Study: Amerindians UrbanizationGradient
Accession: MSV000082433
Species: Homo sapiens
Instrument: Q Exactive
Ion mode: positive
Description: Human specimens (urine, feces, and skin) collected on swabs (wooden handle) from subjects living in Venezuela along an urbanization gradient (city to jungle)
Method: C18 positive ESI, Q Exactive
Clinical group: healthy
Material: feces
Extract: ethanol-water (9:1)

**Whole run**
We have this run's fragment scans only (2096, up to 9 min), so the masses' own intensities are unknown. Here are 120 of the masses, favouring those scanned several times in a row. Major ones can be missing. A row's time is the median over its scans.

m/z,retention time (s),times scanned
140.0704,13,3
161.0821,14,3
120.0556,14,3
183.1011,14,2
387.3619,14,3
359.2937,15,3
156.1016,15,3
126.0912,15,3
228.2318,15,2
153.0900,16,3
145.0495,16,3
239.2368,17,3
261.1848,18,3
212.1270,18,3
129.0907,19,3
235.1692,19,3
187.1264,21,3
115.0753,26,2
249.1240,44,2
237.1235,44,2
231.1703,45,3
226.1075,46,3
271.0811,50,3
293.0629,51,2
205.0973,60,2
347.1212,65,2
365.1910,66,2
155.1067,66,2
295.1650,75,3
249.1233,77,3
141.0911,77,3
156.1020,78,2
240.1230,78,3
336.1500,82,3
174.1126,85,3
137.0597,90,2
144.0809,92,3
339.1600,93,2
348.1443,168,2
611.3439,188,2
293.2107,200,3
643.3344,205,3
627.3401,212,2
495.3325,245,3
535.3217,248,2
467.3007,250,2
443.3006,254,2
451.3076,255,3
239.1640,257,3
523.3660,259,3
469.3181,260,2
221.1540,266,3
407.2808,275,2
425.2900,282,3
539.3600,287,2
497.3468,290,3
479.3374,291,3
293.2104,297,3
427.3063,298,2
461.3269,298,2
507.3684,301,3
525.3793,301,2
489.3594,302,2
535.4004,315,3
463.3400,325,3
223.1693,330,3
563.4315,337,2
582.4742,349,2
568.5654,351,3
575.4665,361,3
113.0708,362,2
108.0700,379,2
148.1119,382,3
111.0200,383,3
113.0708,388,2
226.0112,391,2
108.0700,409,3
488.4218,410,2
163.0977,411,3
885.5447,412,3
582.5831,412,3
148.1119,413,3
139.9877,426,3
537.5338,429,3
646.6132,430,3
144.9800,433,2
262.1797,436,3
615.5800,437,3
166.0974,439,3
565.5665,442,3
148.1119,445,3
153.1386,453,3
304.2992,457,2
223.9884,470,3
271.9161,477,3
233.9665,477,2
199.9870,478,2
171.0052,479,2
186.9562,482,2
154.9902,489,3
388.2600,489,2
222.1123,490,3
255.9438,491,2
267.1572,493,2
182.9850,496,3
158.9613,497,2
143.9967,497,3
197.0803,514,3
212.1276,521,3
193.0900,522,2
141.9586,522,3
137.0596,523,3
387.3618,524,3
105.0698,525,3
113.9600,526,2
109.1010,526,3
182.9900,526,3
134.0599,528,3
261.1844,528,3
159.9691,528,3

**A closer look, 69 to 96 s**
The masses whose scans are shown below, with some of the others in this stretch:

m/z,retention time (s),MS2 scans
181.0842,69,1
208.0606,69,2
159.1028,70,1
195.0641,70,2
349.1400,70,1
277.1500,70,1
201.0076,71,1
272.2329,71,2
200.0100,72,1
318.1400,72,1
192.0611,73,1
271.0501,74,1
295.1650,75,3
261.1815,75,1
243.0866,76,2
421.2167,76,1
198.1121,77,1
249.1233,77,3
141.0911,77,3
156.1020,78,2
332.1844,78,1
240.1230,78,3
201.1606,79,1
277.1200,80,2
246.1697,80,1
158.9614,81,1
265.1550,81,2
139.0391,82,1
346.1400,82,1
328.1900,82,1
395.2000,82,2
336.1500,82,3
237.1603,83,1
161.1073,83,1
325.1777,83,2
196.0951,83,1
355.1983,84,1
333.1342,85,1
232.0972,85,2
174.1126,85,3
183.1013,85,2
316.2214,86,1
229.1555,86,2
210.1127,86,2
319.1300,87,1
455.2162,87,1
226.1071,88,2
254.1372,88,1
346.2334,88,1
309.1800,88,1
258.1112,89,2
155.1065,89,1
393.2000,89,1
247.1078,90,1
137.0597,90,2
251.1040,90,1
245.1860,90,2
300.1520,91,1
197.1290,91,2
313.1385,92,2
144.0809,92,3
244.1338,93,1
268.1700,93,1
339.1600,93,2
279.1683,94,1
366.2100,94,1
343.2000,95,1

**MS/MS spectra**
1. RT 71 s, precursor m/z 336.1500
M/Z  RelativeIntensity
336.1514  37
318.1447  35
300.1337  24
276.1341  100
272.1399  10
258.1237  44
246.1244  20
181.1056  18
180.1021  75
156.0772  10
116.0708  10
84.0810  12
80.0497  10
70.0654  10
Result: Reads as metal adduct ion. Estimated probability 0.52.

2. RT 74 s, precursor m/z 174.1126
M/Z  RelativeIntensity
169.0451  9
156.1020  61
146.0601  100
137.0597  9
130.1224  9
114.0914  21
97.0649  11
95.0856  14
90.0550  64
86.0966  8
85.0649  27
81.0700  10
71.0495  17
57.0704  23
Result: C8H16NO3+; most likely C8H15NO3 as [M+H]+. No structure assigned. Estimated probability 0.94.
Fragment ions: 57.0704 = C4H9+ (loss of C4H7NO3) | 71.0495 = C4H7O+ (loss of C4H9NO2) | 81.0700 = C6H9+ (loss of C2H7NO3) | 85.0649 = C5H9O+ (loss of C3H7NO2) | 86.0966 = C5H12N+ (loss of C3H4O3) | 90.0550 = C3H8NO2+ (loss of C5H8O) | 95.0856 = C7H11+ (loss of CH5NO3) | 97.0649 = C6H9O+ (loss of C2H7NO2) | 114.0914 = C6H12NO+ (loss of C2H4O2) | 130.1224 = C7H16NO+ (loss of CO2) | 156.1020 = C8H14NO2+ (loss of H2O)

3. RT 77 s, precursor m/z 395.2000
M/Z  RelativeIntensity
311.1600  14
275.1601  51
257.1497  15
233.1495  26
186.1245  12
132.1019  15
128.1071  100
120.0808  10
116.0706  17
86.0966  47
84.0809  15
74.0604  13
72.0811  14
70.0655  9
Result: Tentative composition C16H31N2O9+. Estimated probability 0.64.
Fragment ions: 70.0655 = C4H8N+ | 72.0811 = C4H10N+ | 74.0604 = C3H8NO+ | 84.0809 = C5H10N+ | 86.0966 = C5H12N+ | 116.0706 = C5H10NO2+ | 120.0808 = C8H10N+ | 128.1071 = C7H14NO+ | 132.1019 = C6H14NO2+ | 233.1495 = C10H21N2O4+ (loss of C6H10O5) | 257.1497 = C12H21N2O4+ (loss of C4H10O5) | 275.1601 = C12H23N2O5+ (loss of C4H8O4) | 311.1600 = C15H23N2O5+

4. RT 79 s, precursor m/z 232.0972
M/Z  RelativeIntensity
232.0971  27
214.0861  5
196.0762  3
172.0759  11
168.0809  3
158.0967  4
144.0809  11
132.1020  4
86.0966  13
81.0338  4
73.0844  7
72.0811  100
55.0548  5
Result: Ion formula C13H14NO3+; adduct and structure open.

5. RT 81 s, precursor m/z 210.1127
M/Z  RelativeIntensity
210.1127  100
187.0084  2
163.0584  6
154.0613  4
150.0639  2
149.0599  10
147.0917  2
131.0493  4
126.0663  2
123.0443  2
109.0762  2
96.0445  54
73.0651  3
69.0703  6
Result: Ion formula C11H16NO3+; adduct and structure open. Estimated probability 0.99.
Fragment ions: 69.0703 = C5H9+ (loss of C6H7NO3) | 73.0651 = C4H9O+ (loss of C7H7NO2) | 96.0445 = C5H6NO+ (loss of C6H10O2) | 123.0443 = C7H7O2+ (loss of C4H9NO) | 131.0493 = C9H7O+ | 149.0599 = C9H9O2+ (loss of C2H7NO) | 210.1127 = C11H16NO3+ (precursor)

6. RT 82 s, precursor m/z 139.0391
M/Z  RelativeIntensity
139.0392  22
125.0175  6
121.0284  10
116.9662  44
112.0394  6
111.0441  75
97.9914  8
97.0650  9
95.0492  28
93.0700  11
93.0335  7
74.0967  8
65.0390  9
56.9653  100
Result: C7H7O3+; most likely C7H6O3 as [M+H]+. No structure assigned.

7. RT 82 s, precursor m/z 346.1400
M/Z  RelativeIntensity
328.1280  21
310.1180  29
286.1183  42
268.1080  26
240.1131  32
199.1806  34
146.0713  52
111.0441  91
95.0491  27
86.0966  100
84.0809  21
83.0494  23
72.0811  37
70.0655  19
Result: Losses from the precursor: 2 H2O to 310.1180, C2H4O2 to 286.1183. Tentative formulas, best first: C17H20N3O5+ 0.77. If right, neutral C17H19N3O5, [M+H]+. Under C17H20N3O5+: peaks explained: 328.1280 C17H18N3O4+, 310.1180 C17H16N3O3+, 286.1183 C15H16N3O3+, 268.1080 C15H14N3O2+, 240.1131 C14H14N3O+, 146.0713 C8H8N3+, 111.0441 C6H7O2+, 95.0491 C6H7O+, 86.0966 C5H12N+, 84.0809 C5H10N+, 83.0494 C5H7O+, 72.0811 C4H10N+, 70.0655 C4H8N+.

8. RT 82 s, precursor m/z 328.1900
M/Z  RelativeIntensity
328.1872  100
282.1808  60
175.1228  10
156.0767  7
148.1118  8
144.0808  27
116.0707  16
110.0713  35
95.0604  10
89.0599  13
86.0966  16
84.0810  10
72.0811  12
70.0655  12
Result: Small ions: 148.1118 C10H14N+, 144.0808 C10H10N+, 116.0707 C5H10NO2+, 95.0604 C5H7N2+, 89.0599 C4H9O2+, 86.0966 C5H12N+, 84.0810 C5H10N+, 72.0811 C4H10N+, 70.0655 C4H8N+. Commonly read as 89.0599 (polyethylene glycol unit), 86.0966 (leucine or isoleucine immonium), 84.0810 (lysine or pipecolate immonium), though other structures fit.

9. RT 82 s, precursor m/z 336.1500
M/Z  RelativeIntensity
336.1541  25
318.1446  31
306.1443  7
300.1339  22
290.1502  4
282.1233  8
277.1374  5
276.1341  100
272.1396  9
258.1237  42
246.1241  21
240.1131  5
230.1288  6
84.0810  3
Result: Reads as metal adduct ion. Estimated probability 0.52.

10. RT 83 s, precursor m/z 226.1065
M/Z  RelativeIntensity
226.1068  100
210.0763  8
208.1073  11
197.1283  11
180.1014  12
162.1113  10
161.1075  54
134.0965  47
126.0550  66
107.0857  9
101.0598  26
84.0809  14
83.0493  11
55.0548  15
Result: C11H16NO4+; most likely C11H15NO4 as [M+H]+. No structure assigned. Estimated probability 0.76.
Fragment ions: 55.0548 = C4H7+ (loss of C7H9NO4) | 83.0493 = C5H7O+ (loss of C6H9NO3) | 84.0809 = C5H10N+ (loss of C6H6O4) | 101.0598 = C5H9O2+ (loss of C6H7NO2) | 107.0857 = C8H11+ (loss of C3H5NO4) | 126.0550 = C6H8NO2+ (loss of C5H8O2) | 134.0965 = C9H12N+ (loss of C2H4O4) | 180.1014 = C10H14NO2+ (loss of CH2O2) | 210.0763 = C10H12NO4+ (loss of CH4) | 226.1068 = C11H16NO4+ (precursor)
Possible structures for C11H15NO4 [M+H]+ (probability): 0.15 5-(3-hydroxy-2-methyl-4-oxo-1-pyridinyl)pentanoic acid, Cc1c(O)c(=O)ccn1CCCCC(=O)O | 0.85 other

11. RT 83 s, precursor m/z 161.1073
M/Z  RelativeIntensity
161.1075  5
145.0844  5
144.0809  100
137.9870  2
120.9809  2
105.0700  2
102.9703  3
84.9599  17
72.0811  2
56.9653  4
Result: C10H13N2+; most likely C10H12N2 as [M+H]+. No structure assigned. Estimated probability 0.94.
Fragment ions: 144.0809 = C10H10N+ (loss of NH3) | 161.1075 = C10H13N2+ (precursor)
Possible structures for C10H12N2 [M+H]+ (probability): 0.36 Tryptamine, NCCc1c[nH]c2ccccc12 | 0.03 1-(1H-indol-3-yl)ethanamine, CC(N)c1c[nH]c2ccccc12 | 0.61 other

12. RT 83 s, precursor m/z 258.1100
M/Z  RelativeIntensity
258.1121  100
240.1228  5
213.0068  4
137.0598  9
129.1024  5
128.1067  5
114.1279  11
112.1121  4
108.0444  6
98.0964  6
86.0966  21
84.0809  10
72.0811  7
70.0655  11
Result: C13H17NNaO3+; most likely C13H17NO3 as [M+Na]+. No structure assigned. Another ion of the same compound would help confirm this. Estimated probability 0.83.
Fragment ions: 70.0655 = C4H8N+ (loss of C9H9NaO3) | 72.0811 = C4H10N+ (loss of C9H7NaO3) | 84.0809 = C5H10N+ (loss of C8H7NaO3) | 86.0966 = C5H12N+ (loss of C8H5NaO3) | 98.0964 = C6H12N+ (loss of C7H5NaO3) | 108.0444 = C6H6NO+ (loss of C7H11NaO2) | 112.1121 = C7H14N+ (loss of C6H3NaO3) | 128.1067 = C7H14NO+ (loss of C6H3NaO2) | 137.0598 = C8H9O2+ (loss of C5H8NNaO) | 258.1121 = C13H17NNaO3+ (precursor)

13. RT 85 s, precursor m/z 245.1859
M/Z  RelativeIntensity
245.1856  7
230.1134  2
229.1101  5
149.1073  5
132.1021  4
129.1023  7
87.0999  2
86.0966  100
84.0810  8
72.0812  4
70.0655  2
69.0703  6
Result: [M+H]+ of C12H24N2O3; a weak lead is H-Leu-Ile-OH, CCC(C)C(NC(=O)C(N)CC(C)C)C(=O)O or something close to it. Estimated probability 0.70. Class: Carboxylic acids and derivatives.
Fragment ions: 69.0703 = C5H9+ (loss of C7H16N2O3) | 84.0810 = C5H10N+ (loss of C7H15NO3) | 86.0966 = C5H12N+ (loss of C7H13NO3) | 129.1023 = C6H13N2O+ (loss of C6H12O2) | 149.1073 = C9H13N2+ | 245.1856 = C12H25N2O3+ (precursor)
Possible structures for C12H24N2O3 [M+H]+ (probability): 0.09 H-Leu-Ile-OH, CCC(C)C(NC(=O)C(N)CC(C)C)C(=O)O | 0.05 Leucylleucine, CC(C)CC(N)C(=O)NC(CC(C)C)C(=O)O | 0.05 H-Ile-Leu-OH, CCC(C)C(N)C(=O)NC(CC(C)C)C(=O)O | 0.04 Isoleucylisoleucine, CCC(C)C(N)C(=O)NC(C(=O)O)C(C)CC | 0.77 other

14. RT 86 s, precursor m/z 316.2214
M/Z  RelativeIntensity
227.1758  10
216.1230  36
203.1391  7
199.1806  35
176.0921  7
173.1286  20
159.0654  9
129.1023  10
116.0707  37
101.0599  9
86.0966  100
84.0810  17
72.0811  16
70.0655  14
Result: Tentative composition C15H30N3O4+. A better scan would help confirm this. Estimated probability 0.71.
Fragment ions: 70.0655 = C4H8N+ | 72.0811 = C4H10N+ | 84.0810 = C5H10N+ | 86.0966 = C5H12N+ | 101.0599 = C5H9O2+ | 116.0707 = C5H10NO2+ | 129.1023 = C6H13N2O+ (loss of C9H17NO3) | 159.0654 = C7H11O4+ (loss of C8H19N3) | 173.1286 = C8H17N2O2+ (loss of C7H13NO2) | 176.0921 = C7H14NO4+ (loss of C8H16N2) | 199.1806 = C11H23N2O+ (loss of C4H7NO3) | 203.1391 = C9H19N2O3+ (loss of C6H11NO) | 216.1230 = C10H18NO4+ (loss of C5H12N2) | 227.1758 = C12H23N2O2+ (loss of C3H7NO2)

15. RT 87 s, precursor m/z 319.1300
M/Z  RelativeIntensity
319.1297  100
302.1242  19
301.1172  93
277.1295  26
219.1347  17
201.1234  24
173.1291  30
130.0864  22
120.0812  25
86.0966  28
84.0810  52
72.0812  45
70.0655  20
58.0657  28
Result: Tentative formulas, best first: C16H19N2O5+ 0.67. If right, neutral C16H18N2O5, [M+H]+. Under C16H19N2O5+: peaks explained: 301.1172 C16H17N2O4+, 130.0864 C6H12NO2+, 120.0812 C8H10N+, 86.0966 C5H12N+, 84.0810 C5H10N+, 72.0812 C4H10N+, 70.0655 C4H8N+, 58.0657 C3H8N+.

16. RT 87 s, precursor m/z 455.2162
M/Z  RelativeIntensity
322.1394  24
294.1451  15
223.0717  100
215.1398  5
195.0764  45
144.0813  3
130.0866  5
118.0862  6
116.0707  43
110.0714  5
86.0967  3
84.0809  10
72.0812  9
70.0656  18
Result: Tentative formulas, best first: C25H31N2O6+ 0.62. If right, neutral C25H30N2O6, [M+H]+. Under C25H31N2O6+: assigned product ions: 223.0717 C10H11N2O4+, 215.1398 C10H19N2O3+, 195.0764 C9H11N2O3+, 130.0866 C6H12NO2+, 118.0862 C5H12NO2+, 116.0707 C5H10NO2+, 84.0809 C5H10N+, 72.0812 C4H10N+, 70.0656 C4H8N+.

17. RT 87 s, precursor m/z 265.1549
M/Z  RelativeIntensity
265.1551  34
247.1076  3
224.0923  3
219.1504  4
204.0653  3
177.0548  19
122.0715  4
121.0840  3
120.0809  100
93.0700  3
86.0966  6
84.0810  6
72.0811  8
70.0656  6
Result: Level 3: C14H20N2O3 | [M+H]+ | Phenylalanylvaline or isomer | CC(C)C(NC(=O)C(N)Cc1ccccc1)C(=O)O.
Fragment ions: 70.0656 = C4H8N+ (loss of C10H13NO3) | 72.0811 = C4H10N+ (loss of C10H11NO3) | 84.0810 = C5H10N+ (loss of C9H11NO3) | 86.0966 = C5H12N+ (loss of C9H9NO3) | 120.0809 = C8H10N+ (loss of C6H11NO3) | 219.1504 = C13H19N2O+ (loss of CH2O2) | 265.1551 = C14H21N2O3+ (precursor)

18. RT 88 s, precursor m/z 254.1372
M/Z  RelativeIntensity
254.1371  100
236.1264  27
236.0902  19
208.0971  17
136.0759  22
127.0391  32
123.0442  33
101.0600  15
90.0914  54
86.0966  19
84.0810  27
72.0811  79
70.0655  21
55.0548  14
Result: Tentative composition C13H20NO4+. Estimated probability 0.78.
Fragment ions: 55.0548 = C4H7+ (loss of C9H13NO4) | 70.0655 = C4H8N+ (loss of C9H12O4) | 72.0811 = C4H10N+ (loss of C9H10O4) | 84.0810 = C5H10N+ (loss of C8H10O4) | 86.0966 = C5H12N+ (loss of C8H8O4) | 90.0914 = C4H12NO+ (loss of C9H8O3) | 101.0600 = C5H9O2+ (loss of C8H11NO2) | 123.0442 = C7H7O2+ (loss of C6H13NO2) | 127.0391 = C6H7O3+ (loss of C7H13NO) | 136.0759 = C8H10NO+ (loss of C5H10O3) | 208.0971 = C11H14NO3+ (loss of C2H6O) | 236.1264 = C13H18NO3+ (loss of H2O) | 254.1371 = C13H20NO4+ (precursor)
Possible structures for C13H19NO4 [M+H]+ (probability): 0.05 CCN(CCO)C(=O)CCc1ccc(O)c(O)c1 | 0.05 2-(dimethylamino)ethyl 2-(4-methoxyphenoxy)acetate, COc1ccc(OCC(=O)OCCN(C)C)cc1 | 0.90 other

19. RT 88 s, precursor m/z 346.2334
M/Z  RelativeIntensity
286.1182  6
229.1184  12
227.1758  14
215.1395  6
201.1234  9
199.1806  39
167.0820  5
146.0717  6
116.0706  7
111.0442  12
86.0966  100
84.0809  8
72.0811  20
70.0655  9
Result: C16H32N3O5+; most likely C16H31N3O5 as [M+H]+. No structure assigned. Estimated probability 0.95.
Fragment ions: 70.0655 = C4H8N+ | 72.0811 = C4H10N+ | 84.0809 = C5H10N+ | 86.0966 = C5H12N+ | 111.0442 = C6H7O2+ | 116.0706 = C5H10NO2+ | 146.0717 = C8H8N3+ | 167.0820 = C8H11N2O2+ | 199.1806 = C11H23N2O+ (loss of C5H9NO4) | 201.1234 = C9H17N2O3+ (loss of C7H15NO2) | 215.1395 = C10H19N2O3+ (loss of C6H13NO2) | 227.1758 = C12H23N2O2+ (loss of C4H9NO3) | 229.1184 = C10H17N2O4+ (loss of C6H15NO)

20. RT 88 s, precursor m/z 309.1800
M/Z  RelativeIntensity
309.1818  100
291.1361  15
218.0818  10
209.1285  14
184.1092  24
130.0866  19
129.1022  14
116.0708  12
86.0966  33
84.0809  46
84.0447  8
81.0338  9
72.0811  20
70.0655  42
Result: Ion formula C16H25N2O4+; adduct and structure open. Estimated probability 0.97.
Fragment ions: 70.0655 = C4H8N+ | 72.0811 = C4H10N+ | 81.0338 = C5H5O+ | 84.0447 = C4H6NO+ | 84.0809 = C5H10N+ | 86.0966 = C5H12N+ | 116.0708 = C5H10NO2+ (loss of C11H15NO2) | 129.1022 = C6H13N2O+ (loss of C10H12O3) | 130.0866 = C6H12NO2+ (loss of C10H13NO2) | 209.1285 = C11H17N2O2+ (loss of C5H8O2) | 309.1818 = C16H25N2O4+ (precursor)

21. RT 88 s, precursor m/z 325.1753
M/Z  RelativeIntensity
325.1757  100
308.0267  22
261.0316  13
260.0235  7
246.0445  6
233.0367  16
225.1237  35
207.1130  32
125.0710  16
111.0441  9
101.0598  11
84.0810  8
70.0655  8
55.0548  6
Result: C16H25N2O5+; most likely C16H24N2O5 as [M+H]+. No structure assigned. A better scan would help confirm this. Estimated probability 0.71.
Fragment ions: 55.0548 = C4H7+ | 70.0655 = C4H8N+ | 84.0810 = C5H10N+ | 101.0598 = C5H9O2+ | 111.0441 = C6H7O2+ | 125.0710 = C6H9N2O+ | 207.1130 = C11H15N2O2+ (loss of C5H10O3) | 225.1237 = C11H17N2O3+ (loss of C5H8O2) | 325.1757 = C16H25N2O5+ (precursor)

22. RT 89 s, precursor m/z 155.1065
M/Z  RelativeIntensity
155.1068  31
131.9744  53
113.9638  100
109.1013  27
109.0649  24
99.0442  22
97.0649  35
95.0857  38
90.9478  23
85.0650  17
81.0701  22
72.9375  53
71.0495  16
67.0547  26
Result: C9H15O2+; most likely C9H14O2 as [M+H]+. No structure assigned. Estimated probability 0.74.
Fragment ions: 67.0547 = C5H7+ (loss of C4H8O2) | 71.0495 = C4H7O+ (loss of C5H8O) | 81.0701 = C6H9+ (loss of C3H6O2) | 85.0650 = C5H9O+ (loss of C4H6O) | 95.0857 = C7H11+ (loss of C2H4O2) | 97.0649 = C6H9O+ (loss of C3H6O) | 99.0442 = C5H7O2+ (loss of C4H8) | 109.0649 = C7H9O+ (loss of C2H6O) | 109.1013 = C8H13+ (loss of CH2O2) | 155.1068 = C9H15O2+ (precursor)

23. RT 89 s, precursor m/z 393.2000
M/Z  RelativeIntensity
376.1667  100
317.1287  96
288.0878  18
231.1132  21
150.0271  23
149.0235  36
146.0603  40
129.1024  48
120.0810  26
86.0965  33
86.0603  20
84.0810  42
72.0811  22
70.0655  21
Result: Small ions: 120.0810 C8H10N+, 86.0965 C5H12N+, 86.0603 C4H8NO+, 84.0810 C5H10N+, 72.0811 C4H10N+, 70.0655 C4H8N+. Commonly read as 120.0810 (phenylalanine immonium), 86.0965 (leucine or isoleucine immonium), 84.0810 (lysine or pipecolate immonium), though other structures fit.

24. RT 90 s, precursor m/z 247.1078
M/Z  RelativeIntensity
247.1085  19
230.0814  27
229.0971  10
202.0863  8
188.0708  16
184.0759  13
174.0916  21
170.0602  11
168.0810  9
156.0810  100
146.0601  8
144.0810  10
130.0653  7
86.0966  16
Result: C13H15N2O3+; most likely C13H14N2O3 as [M+H]+. No structure assigned. Estimated probability 0.95.
Fragment ions: 130.0653 = C9H8N+ (loss of C4H7NO3) | 144.0810 = C10H10N+ (loss of C3H5NO3) | 146.0601 = C9H8NO+ (loss of C4H7NO2) | 156.0810 = C11H10N+ (loss of C2H5NO3) | 168.0810 = C12H10N+ (loss of CH5NO3) | 170.0602 = C11H8NO+ (loss of C2H7NO2) | 174.0916 = C11H12NO+ (loss of C2H3NO2) | 184.0759 = C12H10NO+ (loss of CH5NO2) | 188.0708 = C11H10NO2+ (loss of C2H5NO) | 202.0863 = C12H12NO2+ (loss of CH3NO) | 229.0971 = C13H13N2O2+ (loss of H2O) | 230.0814 = C13H12NO3+ (loss of NH3) | 247.1085 = C13H15N2O3+ (precursor)
Possible structures for C13H14N2O3 [M+H]+ (probability): 0.43 O=C(O)C1Cc2c([nH]c3ccccc23)C(CO)N1 | 0.04 2-amino-5-(1H-indol-3-yl)-4-oxopentanoic acid, NC(CC(=O)Cc1c[nH]c2ccccc12)C(=O)O | 0.53 other

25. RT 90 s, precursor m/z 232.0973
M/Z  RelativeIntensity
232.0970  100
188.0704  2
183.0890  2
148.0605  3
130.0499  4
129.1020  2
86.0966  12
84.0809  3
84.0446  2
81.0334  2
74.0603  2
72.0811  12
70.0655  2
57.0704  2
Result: Ion formula C13H14NO3+; adduct and structure open. A better scan would help confirm this.

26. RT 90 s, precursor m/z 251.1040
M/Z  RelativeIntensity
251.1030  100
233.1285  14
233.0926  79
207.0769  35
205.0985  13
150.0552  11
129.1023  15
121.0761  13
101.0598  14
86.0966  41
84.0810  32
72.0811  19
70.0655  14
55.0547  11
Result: Ion formula C12H15N2O4+; adduct and structure open. Estimated probability 0.99.
Fragment ions: 55.0547 = C4H7+ (loss of C8H8N2O4) | 70.0655 = C4H8N+ (loss of C8H7NO4) | 72.0811 = C4H10N+ (loss of C8H5NO4) | 84.0810 = C5H10N+ (loss of C7H5NO4) | 101.0598 = C5H9O2+ (loss of C7H6N2O2) | 121.0761 = C7H9N2+ (loss of C5H6O4) | 150.0552 = C8H8NO2+ (loss of C4H7NO2) | 205.0985 = C11H13N2O2+ (loss of CH2O2) | 207.0769 = C10H11N2O3+ (loss of C2H4O) | 233.0926 = C12H13N2O3+ (loss of H2O) | 251.1030 = C12H15N2O4+ (precursor)

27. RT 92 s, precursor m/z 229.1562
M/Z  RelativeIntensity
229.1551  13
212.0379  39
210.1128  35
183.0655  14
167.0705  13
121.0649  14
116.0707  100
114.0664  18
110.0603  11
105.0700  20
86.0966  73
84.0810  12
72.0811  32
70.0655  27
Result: C11H21N2O3+; most likely C11H20N2O3 as [M+H]+. No structure assigned. A better scan would help confirm this. Estimated probability 0.71.
Fragment ions: 70.0655 = C4H8N+ (loss of C7H13NO3) | 72.0811 = C4H10N+ (loss of C7H11NO3) | 84.0810 = C5H10N+ (loss of C6H11NO3) | 86.0966 = C5H12N+ (loss of C6H9NO3) | 105.0700 = C8H9+ | 110.0603 = C6H8NO+ (loss of C5H13NO2) | 116.0707 = C5H10NO2+ (loss of C6H11NO) | 121.0649 = C8H9O+ | 229.1551 = C11H21N2O3+ (precursor)
Possible structures for C11H20N2O3 [M+H]+ (probability): 0.07 Leucylproline, CC(C)CC(N)C(=O)N1CCCC1C(=O)O | 0.05 H-Ile-Pro-OH, CCC(C)C(N)C(=O)N1CCCC1C(=O)O | 0.88 other

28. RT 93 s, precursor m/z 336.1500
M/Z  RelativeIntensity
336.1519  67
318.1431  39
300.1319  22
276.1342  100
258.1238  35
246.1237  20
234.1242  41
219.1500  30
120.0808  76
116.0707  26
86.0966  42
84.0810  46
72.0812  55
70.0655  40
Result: Small ions: 120.0808 C8H10N+, 116.0707 C5H10NO2+, 86.0966 C5H12N+, 84.0810 C5H10N+, 72.0812 C4H10N+, 70.0655 C4H8N+. Commonly read as 120.0808 (phenylalanine immonium), 86.0966 (leucine or isoleucine immonium), 84.0810 (lysine or pipecolate immonium), though other structures fit.

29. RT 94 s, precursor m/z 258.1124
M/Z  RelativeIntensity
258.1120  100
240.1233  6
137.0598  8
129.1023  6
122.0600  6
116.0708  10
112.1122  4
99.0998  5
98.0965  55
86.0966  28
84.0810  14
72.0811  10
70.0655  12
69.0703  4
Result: Ion formula C15H16NO3+; adduct and structure open. A better scan would help confirm this.

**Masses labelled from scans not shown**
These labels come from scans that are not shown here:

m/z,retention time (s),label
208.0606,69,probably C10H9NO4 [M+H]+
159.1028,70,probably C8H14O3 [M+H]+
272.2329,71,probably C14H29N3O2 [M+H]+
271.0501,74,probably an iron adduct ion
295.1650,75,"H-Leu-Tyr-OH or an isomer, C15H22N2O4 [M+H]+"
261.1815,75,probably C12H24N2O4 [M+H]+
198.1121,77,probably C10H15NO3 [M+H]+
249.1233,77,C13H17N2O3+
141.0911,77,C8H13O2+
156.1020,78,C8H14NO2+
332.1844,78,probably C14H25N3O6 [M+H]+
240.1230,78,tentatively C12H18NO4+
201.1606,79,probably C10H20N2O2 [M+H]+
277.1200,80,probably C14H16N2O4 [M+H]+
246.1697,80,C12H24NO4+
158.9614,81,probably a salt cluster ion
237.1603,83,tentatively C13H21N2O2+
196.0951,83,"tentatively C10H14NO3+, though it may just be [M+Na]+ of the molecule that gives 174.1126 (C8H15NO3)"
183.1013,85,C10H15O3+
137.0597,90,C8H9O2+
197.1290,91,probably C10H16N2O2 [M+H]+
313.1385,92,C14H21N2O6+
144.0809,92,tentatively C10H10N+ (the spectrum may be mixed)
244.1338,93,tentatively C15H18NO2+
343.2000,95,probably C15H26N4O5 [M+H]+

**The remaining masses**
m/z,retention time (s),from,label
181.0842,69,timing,probably [M+Na]+ of the molecule that gives 159.1028 (C8H14O3)
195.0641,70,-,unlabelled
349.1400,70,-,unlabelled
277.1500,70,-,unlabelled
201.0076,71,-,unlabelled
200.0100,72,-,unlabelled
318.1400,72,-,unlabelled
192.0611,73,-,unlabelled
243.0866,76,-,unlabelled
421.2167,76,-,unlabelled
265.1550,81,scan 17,"tentatively Phenylalanylvaline or an isomer, C14H20N2O3 [M+H]+"
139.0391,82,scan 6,probably C7H6O3 [M+H]+
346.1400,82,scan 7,unlabelled
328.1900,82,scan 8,unlabelled
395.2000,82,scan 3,tentatively C16H31N2O9+
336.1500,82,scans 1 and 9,probably a metal adduct ion
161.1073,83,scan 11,probably C10H12N2 [M+H]+
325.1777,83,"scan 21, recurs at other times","probably C16H24N2O5 [M+H]+ (perhaps background, or a peak's tail)"
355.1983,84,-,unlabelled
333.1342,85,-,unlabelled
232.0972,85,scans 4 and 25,probably C13H14NO3+
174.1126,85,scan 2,probably C8H15NO3 [M+H]+
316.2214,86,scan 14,tentatively C15H30N3O4+
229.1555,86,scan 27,probably C11H20N2O3 [M+H]+
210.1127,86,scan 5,C11H16NO3+
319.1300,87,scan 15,unlabelled
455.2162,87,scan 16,unlabelled
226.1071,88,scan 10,probably C11H15NO4 [M+H]+
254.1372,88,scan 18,tentatively C13H20NO4+
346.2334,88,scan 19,probably C16H31N3O5 [M+H]+
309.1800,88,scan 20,C16H25N2O4+
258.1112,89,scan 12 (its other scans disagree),probably C13H17NO3 [M+Na]+
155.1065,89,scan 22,probably C9H14O2 [M+H]+
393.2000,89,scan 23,unlabelled
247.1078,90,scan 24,probably C13H14N2O3 [M+H]+
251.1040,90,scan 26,C12H15N2O4+
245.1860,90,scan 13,"tentatively H-Leu-Ile-OH or an isomer, C12H24N2O3 [M+H]+"
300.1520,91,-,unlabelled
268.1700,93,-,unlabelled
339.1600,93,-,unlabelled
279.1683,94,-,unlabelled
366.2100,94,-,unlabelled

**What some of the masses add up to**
- At 70 s, 2 masses probably come from one molecule, C8H14O3: 159.1028 [M+H]+ and 181.0842 [M+Na]+.